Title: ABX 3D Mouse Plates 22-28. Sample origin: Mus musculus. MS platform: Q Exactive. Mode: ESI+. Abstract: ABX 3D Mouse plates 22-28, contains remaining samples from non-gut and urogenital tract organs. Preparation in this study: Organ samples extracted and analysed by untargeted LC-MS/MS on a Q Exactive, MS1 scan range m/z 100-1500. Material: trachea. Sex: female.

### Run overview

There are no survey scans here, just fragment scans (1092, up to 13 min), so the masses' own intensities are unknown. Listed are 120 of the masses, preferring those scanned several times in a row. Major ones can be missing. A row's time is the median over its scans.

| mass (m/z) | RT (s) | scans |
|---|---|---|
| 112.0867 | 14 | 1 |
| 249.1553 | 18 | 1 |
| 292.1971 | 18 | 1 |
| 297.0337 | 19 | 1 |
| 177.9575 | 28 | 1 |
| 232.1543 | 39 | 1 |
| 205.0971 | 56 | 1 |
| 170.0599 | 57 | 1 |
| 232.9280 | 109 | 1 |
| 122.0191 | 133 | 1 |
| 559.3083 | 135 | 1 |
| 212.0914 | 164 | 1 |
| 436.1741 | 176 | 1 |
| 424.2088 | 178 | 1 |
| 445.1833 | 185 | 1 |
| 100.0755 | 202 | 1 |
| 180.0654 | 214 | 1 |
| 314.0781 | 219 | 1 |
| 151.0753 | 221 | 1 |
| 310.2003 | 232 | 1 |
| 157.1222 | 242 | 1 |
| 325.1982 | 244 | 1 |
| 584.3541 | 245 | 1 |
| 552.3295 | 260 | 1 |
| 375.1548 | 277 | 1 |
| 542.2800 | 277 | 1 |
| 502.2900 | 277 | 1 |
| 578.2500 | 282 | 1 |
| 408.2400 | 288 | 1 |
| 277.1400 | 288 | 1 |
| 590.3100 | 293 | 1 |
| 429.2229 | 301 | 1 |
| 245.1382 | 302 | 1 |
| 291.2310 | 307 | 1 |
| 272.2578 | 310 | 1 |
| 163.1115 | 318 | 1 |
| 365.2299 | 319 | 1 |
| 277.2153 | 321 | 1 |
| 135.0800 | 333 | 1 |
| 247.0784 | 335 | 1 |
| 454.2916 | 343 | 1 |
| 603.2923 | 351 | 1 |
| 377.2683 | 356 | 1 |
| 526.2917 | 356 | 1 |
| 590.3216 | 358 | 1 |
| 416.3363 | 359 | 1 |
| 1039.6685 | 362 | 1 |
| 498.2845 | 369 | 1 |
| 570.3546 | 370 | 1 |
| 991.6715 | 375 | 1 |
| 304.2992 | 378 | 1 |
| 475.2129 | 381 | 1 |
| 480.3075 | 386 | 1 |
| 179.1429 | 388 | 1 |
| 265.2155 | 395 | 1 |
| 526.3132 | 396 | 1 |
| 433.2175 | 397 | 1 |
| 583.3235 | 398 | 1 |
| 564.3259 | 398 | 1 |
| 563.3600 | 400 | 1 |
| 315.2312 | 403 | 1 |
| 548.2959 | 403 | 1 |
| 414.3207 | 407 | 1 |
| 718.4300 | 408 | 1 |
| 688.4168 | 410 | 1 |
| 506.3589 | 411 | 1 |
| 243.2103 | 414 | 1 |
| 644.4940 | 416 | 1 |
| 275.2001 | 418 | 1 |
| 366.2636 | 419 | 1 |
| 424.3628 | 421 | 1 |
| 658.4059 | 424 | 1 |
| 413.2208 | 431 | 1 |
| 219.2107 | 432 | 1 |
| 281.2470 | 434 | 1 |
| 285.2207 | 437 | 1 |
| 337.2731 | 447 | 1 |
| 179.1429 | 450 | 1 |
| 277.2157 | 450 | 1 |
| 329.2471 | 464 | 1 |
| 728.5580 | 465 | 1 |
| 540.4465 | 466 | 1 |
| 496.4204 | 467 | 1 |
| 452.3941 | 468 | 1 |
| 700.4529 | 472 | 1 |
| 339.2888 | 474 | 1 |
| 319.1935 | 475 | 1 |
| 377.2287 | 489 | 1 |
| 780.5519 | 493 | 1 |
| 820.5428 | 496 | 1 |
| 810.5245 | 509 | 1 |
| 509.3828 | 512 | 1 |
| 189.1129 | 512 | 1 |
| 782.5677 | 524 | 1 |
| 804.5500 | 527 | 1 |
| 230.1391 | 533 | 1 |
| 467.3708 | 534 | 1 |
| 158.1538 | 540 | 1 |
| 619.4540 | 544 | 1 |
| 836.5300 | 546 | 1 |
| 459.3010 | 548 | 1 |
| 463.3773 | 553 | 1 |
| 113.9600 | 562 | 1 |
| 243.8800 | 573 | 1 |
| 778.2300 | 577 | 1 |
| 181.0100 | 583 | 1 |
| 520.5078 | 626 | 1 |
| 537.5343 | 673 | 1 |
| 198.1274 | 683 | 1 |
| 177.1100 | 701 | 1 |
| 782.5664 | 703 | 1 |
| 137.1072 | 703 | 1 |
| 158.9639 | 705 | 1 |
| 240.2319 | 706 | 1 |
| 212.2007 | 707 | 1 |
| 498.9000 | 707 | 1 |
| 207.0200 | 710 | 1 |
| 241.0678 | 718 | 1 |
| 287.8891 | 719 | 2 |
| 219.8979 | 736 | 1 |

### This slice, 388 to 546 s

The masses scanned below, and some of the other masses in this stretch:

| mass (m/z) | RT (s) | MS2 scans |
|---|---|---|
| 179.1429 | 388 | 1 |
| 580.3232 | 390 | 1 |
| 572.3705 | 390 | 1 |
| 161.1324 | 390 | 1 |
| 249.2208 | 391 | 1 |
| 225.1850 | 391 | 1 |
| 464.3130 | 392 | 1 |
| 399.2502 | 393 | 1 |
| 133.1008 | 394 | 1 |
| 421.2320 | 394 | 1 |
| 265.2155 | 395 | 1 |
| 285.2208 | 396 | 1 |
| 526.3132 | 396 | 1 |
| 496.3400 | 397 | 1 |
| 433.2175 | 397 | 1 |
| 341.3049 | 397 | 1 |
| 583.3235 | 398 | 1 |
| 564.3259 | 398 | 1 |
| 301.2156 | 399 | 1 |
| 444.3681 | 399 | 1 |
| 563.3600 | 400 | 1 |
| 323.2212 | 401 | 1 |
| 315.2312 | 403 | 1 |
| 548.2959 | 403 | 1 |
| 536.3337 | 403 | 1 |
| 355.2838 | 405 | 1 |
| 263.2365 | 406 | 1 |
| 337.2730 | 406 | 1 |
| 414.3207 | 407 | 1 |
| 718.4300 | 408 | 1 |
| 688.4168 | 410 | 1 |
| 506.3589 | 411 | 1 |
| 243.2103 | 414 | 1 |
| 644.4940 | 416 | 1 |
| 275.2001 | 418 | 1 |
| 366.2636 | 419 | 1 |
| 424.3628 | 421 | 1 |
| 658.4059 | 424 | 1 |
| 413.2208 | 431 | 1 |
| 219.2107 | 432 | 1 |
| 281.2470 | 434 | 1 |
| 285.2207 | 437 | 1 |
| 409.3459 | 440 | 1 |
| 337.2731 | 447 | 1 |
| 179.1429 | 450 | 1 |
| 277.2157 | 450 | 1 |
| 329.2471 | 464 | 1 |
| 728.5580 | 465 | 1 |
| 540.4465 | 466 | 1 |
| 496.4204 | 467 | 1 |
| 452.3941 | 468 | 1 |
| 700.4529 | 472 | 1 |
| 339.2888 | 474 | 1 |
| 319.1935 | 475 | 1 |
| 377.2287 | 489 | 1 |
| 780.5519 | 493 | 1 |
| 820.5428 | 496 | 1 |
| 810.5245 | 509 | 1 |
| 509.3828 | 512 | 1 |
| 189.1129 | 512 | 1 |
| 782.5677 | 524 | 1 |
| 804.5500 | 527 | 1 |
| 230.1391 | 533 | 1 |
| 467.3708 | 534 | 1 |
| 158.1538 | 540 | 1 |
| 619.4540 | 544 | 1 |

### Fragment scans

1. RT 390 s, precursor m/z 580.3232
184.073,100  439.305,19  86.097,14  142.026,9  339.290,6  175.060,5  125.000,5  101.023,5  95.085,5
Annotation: Ion formula C27H51NO10P+; adduct and structure open. (p = 0.99).
Peak formulas, by exact mass:
  m/z 439.305 C25H43O6+
  m/z 339.290 C21H39O3+
  m/z 184.073 C5H15NO4P+
  m/z 175.060 C7H11O5+
  m/z 142.026 C2H9NO4P+
  m/z 125.000 C2H6O4P+
  m/z 101.023 C4H5O3+
  m/z 95.085 C7H11+
  m/z 86.097 C5H12N+

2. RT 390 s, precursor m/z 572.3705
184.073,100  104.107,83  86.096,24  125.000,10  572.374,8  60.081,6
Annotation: Lipid: LPC 22:4 (C30H54NO7P, [M+H]+).
Peak formulas, by exact mass:
  m/z 572.374 C30H55NO7P+ (precursor)
  m/z 184.073 C5H15NO4P+
  m/z 125.000 C2H6O4P+
  m/z 104.107 C5H14NO+
  m/z 86.096 C5H12N+
  m/z 60.081 C3H10N+

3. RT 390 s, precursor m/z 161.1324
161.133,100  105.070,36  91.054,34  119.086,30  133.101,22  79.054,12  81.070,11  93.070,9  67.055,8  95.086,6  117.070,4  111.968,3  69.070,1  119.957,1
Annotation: Ion formula C12H17+; adduct and structure open. (p = 0.99).
Peak formulas, by exact mass:
  m/z 161.133 C12H17+ (precursor)
  m/z 133.101 C10H13+ loss of C2H4
  m/z 119.086 C9H11+ loss of C3H6
  m/z 117.070 C9H9+ loss of C3H8
  m/z 105.070 C8H9+ loss of C4H8
  m/z 95.086 C7H11+ loss of C5H6
  m/z 93.070 C7H9+ loss of C5H8
  m/z 91.054 C7H7+ loss of C5H10
  m/z 81.070 C6H9+ loss of C6H8
  m/z 79.054 C6H7+ loss of C6H10
  m/z 69.070 C5H9+ loss of C7H8
  m/z 67.055 C5H7+ loss of C7H10

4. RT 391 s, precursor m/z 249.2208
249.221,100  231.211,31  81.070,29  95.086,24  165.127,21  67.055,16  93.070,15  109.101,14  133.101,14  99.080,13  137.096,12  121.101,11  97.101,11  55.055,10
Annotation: Ion formula C17H29O+; adduct and structure open. (p = 0.99).
Peak formulas, by exact mass:
  m/z 249.221 C17H29O+ (precursor)
  m/z 231.211 C17H27+ loss of H2O
  m/z 165.127 C11H17O+ loss of C6H12
  m/z 137.096 C9H13O+
  m/z 133.101 C10H13+
  m/z 121.101 C9H13+
  m/z 109.101 C8H13+
  m/z 99.080 C6H11O+
  m/z 97.101 C7H13+
  m/z 95.086 C7H11+
  m/z 93.070 C7H9+
  m/z 81.070 C6H9+
  m/z 67.055 C5H7+
  m/z 55.055 C4H7+

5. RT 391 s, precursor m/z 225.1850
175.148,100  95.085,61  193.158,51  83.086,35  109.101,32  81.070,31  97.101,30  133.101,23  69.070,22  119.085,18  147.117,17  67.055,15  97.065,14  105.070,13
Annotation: Ion formula C14H25O2+; adduct and structure open. (p = 0.98). Class: Fatty Acyls.
Peak formulas, by exact mass:
  m/z 193.158 C13H21O+ loss of CH4O
  m/z 175.148 C13H19+
  m/z 147.117 C11H15+
  m/z 119.085 C9H11+
  m/z 109.101 C8H13+
  m/z 105.070 C8H9+
  m/z 97.101 C7H13+
  m/z 97.065 C6H9O+
  m/z 95.085 C7H11+
  m/z 83.086 C6H11+
  m/z 81.070 C6H9+
  m/z 69.070 C5H9+
  m/z 67.055 C5H7+

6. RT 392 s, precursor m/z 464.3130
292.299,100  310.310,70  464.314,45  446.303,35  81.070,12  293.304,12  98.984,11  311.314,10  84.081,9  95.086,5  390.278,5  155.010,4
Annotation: C23H47NO6P+; most likely C23H46NO6P as [M+H]+. No structure assigned. (p = 0.97).
Peak formulas, by exact mass:
  m/z 464.314 C23H47NO6P+ (precursor)
  m/z 446.303 C23H45NO5P+ loss of H2O
  m/z 390.278 C20H41NO4P+ loss of C3H6O2
  m/z 310.310 C20H40NO+
  m/z 292.299 C20H38N+
  m/z 155.010 C3H8O5P+
  m/z 98.984 H4O4P+
  m/z 95.086 C7H11+
  m/z 84.081 C5H10N+
  m/z 81.070 C6H9+
Structure candidates for C23H46NO6P [M+H]+, most likely first:
  CCCCCC=CCC=CCCCCCCCCNCCOP(=O)(O)OCC(O)CO (in silico) (13%)
  something else (87%)

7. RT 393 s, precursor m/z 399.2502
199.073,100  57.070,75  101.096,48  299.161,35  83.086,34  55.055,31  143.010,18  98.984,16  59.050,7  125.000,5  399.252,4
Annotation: C18H39O7P, seen as [M+H]+; assigned to Tri(butoxyethyl)phosphate, CCCCOCCOP(=O)(OCCOCCCC)OCCOCCCC. (p = 0.97). Class: Organic phosphoric acids and derivatives.
Peak formulas, by exact mass:
  m/z 399.252 C18H40O7P+ (precursor)
  m/z 299.161 C12H28O6P+ (*OP(=O)(OCCOCCCC)OCCOCCCC)
  m/z 199.073 C6H16O5P+
  m/z 143.010 C2H8O5P+
  m/z 125.000 C2H6O4P+
  m/z 101.096 C6H13O+ (*CCOCCCC)
  m/z 98.984 H4O4P+
  m/z 83.086 C6H11+
  m/z 59.050 C3H7O+
  m/z 57.070 C4H9+ (*CCCC)
  m/z 55.055 C4H7+
Structure candidates for C18H39O7P [M+H]+, most likely first:
  Tri(butoxyethyl)phosphate, CCCCOCCOP(=O)(OCCOCCCC)OCCOCCCC (97%)
  something else (3%)

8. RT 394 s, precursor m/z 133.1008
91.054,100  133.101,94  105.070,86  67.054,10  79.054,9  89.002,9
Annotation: Ion formula C10H13+; adduct and structure open. (p = 1.00).
Peak formulas, by exact mass:
  m/z 133.101 C10H13+ (precursor)
  m/z 105.070 C8H9+ loss of C2H4
  m/z 91.054 C7H7+ loss of C3H6
  m/z 79.054 C6H7+ loss of C4H6
  m/z 67.054 C5H7+ loss of C5H6

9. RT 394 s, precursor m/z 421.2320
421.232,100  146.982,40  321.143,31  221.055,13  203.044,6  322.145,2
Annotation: Appears at about the same time as scan 7, and together they fit one molecule, C18H39O7P, as [M+H]+ there and [M+Na]+ here. The ion is then C18H39NaO7P+.
Peak formulas, by exact mass:
  m/z 421.232 C18H39NaO7P+ (precursor)
  m/z 321.143 C12H27NaO6P+
  m/z 221.055 C6H15NaO5P+
  m/z 203.044 C6H13NaO4P+
  m/z 146.982 C2H5NaO4P+
Structure candidates for C18H39O7P [M+Na]+, most likely first:
  Tri(butoxyethyl)phosphate, CCCCOCCOP(=O)(OCCOCCCC)OCCOCCCC (17%)
  something else (83%)

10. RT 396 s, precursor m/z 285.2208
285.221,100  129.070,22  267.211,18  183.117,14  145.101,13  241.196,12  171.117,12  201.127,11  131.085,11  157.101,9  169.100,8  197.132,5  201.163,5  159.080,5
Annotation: Ion formula C20H29O+; adduct and structure open. (p = 1.00).
Peak formulas, by exact mass:
  m/z 285.221 C20H29O+ (precursor)
  m/z 267.211 C20H27+ loss of H2O
  m/z 241.196 C18H25+ loss of C2H4O
  m/z 201.163 C15H21+ loss of C5H8O
  m/z 201.127 C14H17O+ loss of C6H12
  m/z 197.132 C15H17+ loss of C5H12O
  m/z 183.117 C14H15+
  m/z 171.117 C13H15+
  m/z 159.080 C11H11O+
  m/z 157.101 C12H13+
  m/z 145.101 C11H13+
  m/z 131.085 C10H11+
  m/z 129.070 C10H9+

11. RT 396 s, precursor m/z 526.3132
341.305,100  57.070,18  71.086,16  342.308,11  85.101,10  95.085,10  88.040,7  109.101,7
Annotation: Ion formula C24H49NO9P+; adduct and structure open. (p = 1.00). Class: Glycerophospholipids.
Peak formulas, by exact mass:
  m/z 341.305 C21H41O3+
  m/z 109.101 C8H13+
  m/z 95.085 C7H11+
  m/z 88.040 C3H6NO2+
  m/z 85.101 C6H13+
  m/z 71.086 C5H11+
  m/z 57.070 C4H9+

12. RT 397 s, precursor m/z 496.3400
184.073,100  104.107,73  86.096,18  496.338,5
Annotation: [M+H]+ of LPC 16:0, C24H50NO7P (rule-based lipid annotation).
Peak formulas, by exact mass:
  m/z 496.338 C24H51NO7P+ (precursor)
  m/z 184.073 C5H15NO4P+
  m/z 104.107 C5H14NO+
  m/z 86.096 C5H12N+

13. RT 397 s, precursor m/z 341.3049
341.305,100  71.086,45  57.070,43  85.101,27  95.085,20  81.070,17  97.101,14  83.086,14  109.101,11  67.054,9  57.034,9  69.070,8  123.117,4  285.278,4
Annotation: Ion formula C21H41O3+; adduct and structure open. May be an in-source fragment. (p = 1.00).
Peak formulas, by exact mass:
  m/z 341.305 C21H41O3+ (precursor)
  m/z 285.278 C18H37O2+ loss of C3H4O
  m/z 123.117 C9H15+
  m/z 109.101 C8H13+
  m/z 97.101 C7H13+
  m/z 95.085 C7H11+
  m/z 85.101 C6H13+
  m/z 83.086 C6H11+
  m/z 81.070 C6H9+
  m/z 71.086 C5H11+
  m/z 69.070 C5H9+
  m/z 67.054 C5H7+
  m/z 57.070 C4H9+
  m/z 57.034 C3H5O+

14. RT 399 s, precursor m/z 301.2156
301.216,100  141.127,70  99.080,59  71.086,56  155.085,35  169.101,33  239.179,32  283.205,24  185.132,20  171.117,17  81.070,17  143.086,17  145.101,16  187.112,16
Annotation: Ion formula C20H29O2+; adduct and structure open. (p = 0.99).
Peak formulas, by exact mass:
  m/z 301.216 C20H29O2+ (precursor)
  m/z 283.205 C20H27O+ loss of H2O
  m/z 239.179 C18H23+ loss of C2H6O2
  m/z 187.112 C13H15O+
  m/z 185.132 C14H17+
  m/z 171.117 C13H15+
  m/z 169.101 C13H13+
  m/z 155.085 C12H11+
  m/z 145.101 C11H13+
  m/z 143.086 C11H11+
  m/z 141.127 C9H17O+
  m/z 99.080 C6H11O+
  m/z 81.070 C6H9+
  m/z 71.086 C5H11+

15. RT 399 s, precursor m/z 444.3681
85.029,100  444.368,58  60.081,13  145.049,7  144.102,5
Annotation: acylcarnitine; CAR 18:0;O; C25H49NO5; [M+H]+. The places of the oxygens and of any double bond are not determined.
Peak formulas, by exact mass:
  m/z 444.368 C25H50NO5+ (precursor)
  m/z 145.049 C6H9O4+
  m/z 144.102 C7H14NO2+
  m/z 85.029 C4H5O2+
  m/z 60.081 C3H10N+

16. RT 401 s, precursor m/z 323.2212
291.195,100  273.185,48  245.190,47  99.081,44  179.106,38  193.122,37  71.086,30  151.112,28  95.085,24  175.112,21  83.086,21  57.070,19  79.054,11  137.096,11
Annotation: Ion formula C19H31O4+; adduct and structure open. (p = 1.00).
Peak formulas, by exact mass:
  m/z 291.195 C18H27O3+ loss of CH4O
  m/z 273.185 C18H25O2+
  m/z 245.190 C17H25O+ loss of C2H6O3
  m/z 193.122 C12H17O2+
  m/z 179.106 C11H15O2+
  m/z 175.112 C12H15O+
  m/z 151.112 C10H15O+
  m/z 137.096 C9H13O+
  m/z 99.081 C6H11O+
  m/z 95.085 C7H11+
  m/z 83.086 C6H11+
  m/z 79.054 C6H7+
  m/z 71.086 C5H11+
  m/z 57.070 C4H9+

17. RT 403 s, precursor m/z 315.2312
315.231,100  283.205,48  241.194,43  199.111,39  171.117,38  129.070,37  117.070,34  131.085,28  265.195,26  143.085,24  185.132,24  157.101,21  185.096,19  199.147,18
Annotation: Ion formula C21H31O2+; adduct and structure open. (p = 1.00).
Peak formulas, by exact mass:
  m/z 315.231 C21H31O2+ (precursor)
  m/z 283.205 C20H27O+ loss of CH4O
  m/z 265.195 C20H25+
  m/z 241.194 C18H25+ loss of C3H6O2
  m/z 199.147 C15H19+
  m/z 199.111 C14H15O+
  m/z 185.132 C14H17+
  m/z 185.096 C13H13O+
  m/z 171.117 C13H15+
  m/z 157.101 C12H13+
  m/z 143.085 C11H11+
  m/z 131.085 C10H11+
  m/z 129.070 C10H9+
  m/z 117.070 C9H9+

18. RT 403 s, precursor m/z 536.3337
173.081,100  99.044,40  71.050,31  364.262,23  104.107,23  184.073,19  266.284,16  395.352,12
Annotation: Ion formula C26H51NO8P+; adduct and structure open. (p = 0.98).
Peak formulas, by exact mass:
  m/z 395.352 C25H47O3+
  m/z 364.262 C18H39NO4P+
  m/z 266.284 C18H36N+
  m/z 184.073 C5H15NO4P+
  m/z 173.081 C8H13O4+
  m/z 104.107 C5H14NO+
  m/z 99.044 C5H7O2+
  m/z 71.050 C4H7O+

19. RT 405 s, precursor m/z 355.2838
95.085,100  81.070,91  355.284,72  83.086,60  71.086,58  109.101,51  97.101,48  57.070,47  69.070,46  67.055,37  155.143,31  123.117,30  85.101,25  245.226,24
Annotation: Ion formula C21H39O4+; adduct and structure open. (p = 1.00).
Peak formulas, by exact mass:
  m/z 355.284 C21H39O4+ (precursor)
  m/z 245.226 C18H29+
  m/z 155.143 C10H19O+
  m/z 123.117 C9H15+
  m/z 109.101 C8H13+
  m/z 97.101 C7H13+
  m/z 95.085 C7H11+
  m/z 85.101 C6H13+
  m/z 83.086 C6H11+
  m/z 81.070 C6H9+
  m/z 71.086 C5H11+
  m/z 69.070 C5H9+
  m/z 67.055 C5H7+
  m/z 57.070 C4H9+

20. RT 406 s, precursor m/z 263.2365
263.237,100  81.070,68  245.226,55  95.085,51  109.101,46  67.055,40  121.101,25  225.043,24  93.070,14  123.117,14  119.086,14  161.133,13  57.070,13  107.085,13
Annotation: Ion formula C18H31O+; adduct and structure open. (p = 1.00). Class: Fatty Acyls.
Peak formulas, by exact mass:
  m/z 263.237 C18H31O+ (precursor)
  m/z 245.226 C18H29+ loss of H2O
  m/z 161.133 C12H17+
  m/z 123.117 C9H15+
  m/z 121.101 C9H13+
  m/z 119.086 C9H11+
  m/z 109.101 C8H13+
  m/z 107.085 C8H11+
  m/z 95.085 C7H11+
  m/z 93.070 C7H9+
  m/z 81.070 C6H9+
  m/z 67.055 C5H7+
  m/z 57.070 C4H9+

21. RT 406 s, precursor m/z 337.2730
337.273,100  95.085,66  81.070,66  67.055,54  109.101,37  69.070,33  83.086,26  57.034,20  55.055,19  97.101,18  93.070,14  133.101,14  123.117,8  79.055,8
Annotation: Ion formula C21H37O3+; adduct and structure open. (p = 1.00).
Peak formulas, by exact mass:
  m/z 337.273 C21H37O3+ (precursor)
  m/z 133.101 C10H13+
  m/z 123.117 C9H15+
  m/z 109.101 C8H13+
  m/z 97.101 C7H13+
  m/z 95.085 C7H11+
  m/z 93.070 C7H9+
  m/z 83.086 C6H11+
  m/z 81.070 C6H9+
  m/z 79.055 C6H7+
  m/z 69.070 C5H9+
  m/z 67.055 C5H7+
  m/z 57.034 C3H5O+
  m/z 55.055 C4H7+

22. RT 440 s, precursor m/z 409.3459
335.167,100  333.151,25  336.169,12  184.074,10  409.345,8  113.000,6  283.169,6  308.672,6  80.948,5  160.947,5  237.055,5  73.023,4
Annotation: Ion formula probably C29H45O+. This scan alone may not settle the call. Some main peaks are unassigned, so the spectrum may be mixed.

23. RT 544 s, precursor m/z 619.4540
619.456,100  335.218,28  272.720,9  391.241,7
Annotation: Ion formula C35H64NaO7+; adduct and structure open.

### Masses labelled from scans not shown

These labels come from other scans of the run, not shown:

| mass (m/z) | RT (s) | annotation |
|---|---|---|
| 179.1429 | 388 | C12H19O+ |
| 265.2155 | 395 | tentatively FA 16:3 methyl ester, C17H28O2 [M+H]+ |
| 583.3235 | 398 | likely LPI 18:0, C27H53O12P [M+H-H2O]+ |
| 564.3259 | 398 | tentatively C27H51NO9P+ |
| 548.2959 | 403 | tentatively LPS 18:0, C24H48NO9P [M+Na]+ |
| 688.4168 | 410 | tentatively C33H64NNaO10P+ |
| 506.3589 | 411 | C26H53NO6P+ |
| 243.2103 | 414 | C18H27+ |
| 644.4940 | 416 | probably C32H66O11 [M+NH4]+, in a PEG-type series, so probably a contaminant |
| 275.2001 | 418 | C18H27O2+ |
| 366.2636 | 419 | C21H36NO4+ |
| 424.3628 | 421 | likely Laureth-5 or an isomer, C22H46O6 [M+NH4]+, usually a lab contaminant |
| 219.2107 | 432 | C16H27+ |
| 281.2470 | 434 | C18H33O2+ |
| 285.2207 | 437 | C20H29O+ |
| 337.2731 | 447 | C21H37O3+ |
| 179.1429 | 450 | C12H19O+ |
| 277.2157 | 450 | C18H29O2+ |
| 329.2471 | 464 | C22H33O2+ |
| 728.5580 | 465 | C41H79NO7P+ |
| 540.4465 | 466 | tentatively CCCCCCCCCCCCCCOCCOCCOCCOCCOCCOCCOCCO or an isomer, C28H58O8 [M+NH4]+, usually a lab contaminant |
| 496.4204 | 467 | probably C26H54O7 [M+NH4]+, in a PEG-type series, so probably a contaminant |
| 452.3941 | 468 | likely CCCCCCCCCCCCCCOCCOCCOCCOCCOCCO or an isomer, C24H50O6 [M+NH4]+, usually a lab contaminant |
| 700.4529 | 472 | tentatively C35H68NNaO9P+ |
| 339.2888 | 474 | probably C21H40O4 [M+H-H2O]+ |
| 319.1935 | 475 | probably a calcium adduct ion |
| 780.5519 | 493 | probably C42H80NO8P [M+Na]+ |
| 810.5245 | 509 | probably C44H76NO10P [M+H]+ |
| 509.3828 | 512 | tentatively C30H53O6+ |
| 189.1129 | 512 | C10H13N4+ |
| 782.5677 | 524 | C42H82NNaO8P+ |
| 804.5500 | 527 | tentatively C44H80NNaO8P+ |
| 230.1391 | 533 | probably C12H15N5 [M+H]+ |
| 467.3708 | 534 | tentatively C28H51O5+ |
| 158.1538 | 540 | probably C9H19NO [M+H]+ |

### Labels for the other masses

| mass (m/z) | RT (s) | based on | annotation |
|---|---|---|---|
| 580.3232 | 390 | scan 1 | C27H51NO10P+ |
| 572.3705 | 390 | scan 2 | LPC 22:4, C30H54NO7P [M+H]+ |
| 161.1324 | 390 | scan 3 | C12H17+ |
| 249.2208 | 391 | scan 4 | C17H29O+ |
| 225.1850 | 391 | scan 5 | C14H25O2+ |
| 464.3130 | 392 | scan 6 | probably C23H46NO6P [M+H]+ |
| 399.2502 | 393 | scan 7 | Tri(butoxyethyl)phosphate, C18H39O7P [M+H]+, usually a lab contaminant |
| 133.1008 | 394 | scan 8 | C10H13+ |
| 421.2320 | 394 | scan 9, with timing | probably [M+Na]+ of the molecule that gives 399.2502 (Tri(butoxyethyl)phosphate), usually a lab contaminant |
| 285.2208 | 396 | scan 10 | C20H29O+ |
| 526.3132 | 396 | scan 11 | C24H49NO9P+ |
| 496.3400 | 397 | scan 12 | LPC 16:0, C24H50NO7P [M+H]+ |
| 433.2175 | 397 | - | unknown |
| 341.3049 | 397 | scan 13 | C21H41O3+ |
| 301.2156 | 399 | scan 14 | C20H29O2+ |
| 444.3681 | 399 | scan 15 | CAR 18:0;O, C25H49NO5 [M+H]+ |
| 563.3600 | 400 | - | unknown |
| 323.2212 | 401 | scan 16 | C19H31O4+ |
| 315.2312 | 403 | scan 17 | C21H31O2+ |
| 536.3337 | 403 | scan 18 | C26H51NO8P+ |
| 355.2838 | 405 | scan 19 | C21H39O4+ |
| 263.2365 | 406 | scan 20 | C18H31O+ |
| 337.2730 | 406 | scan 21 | C21H37O3+ |
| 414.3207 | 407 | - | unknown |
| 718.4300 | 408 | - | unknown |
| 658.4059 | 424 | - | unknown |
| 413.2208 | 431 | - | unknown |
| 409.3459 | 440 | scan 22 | tentatively C29H45O+ (the spectrum may be mixed) |
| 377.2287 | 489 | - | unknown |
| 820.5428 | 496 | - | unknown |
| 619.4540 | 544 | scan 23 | probably C35H64NaO7+ |

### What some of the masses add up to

- At 393 s, 2 masses probably come from one molecule, Tri(butoxyethyl)phosphate (C18H39O7P), usually a lab contaminant: 399.2502 [M+H]+ and 421.2320 [M+Na]+.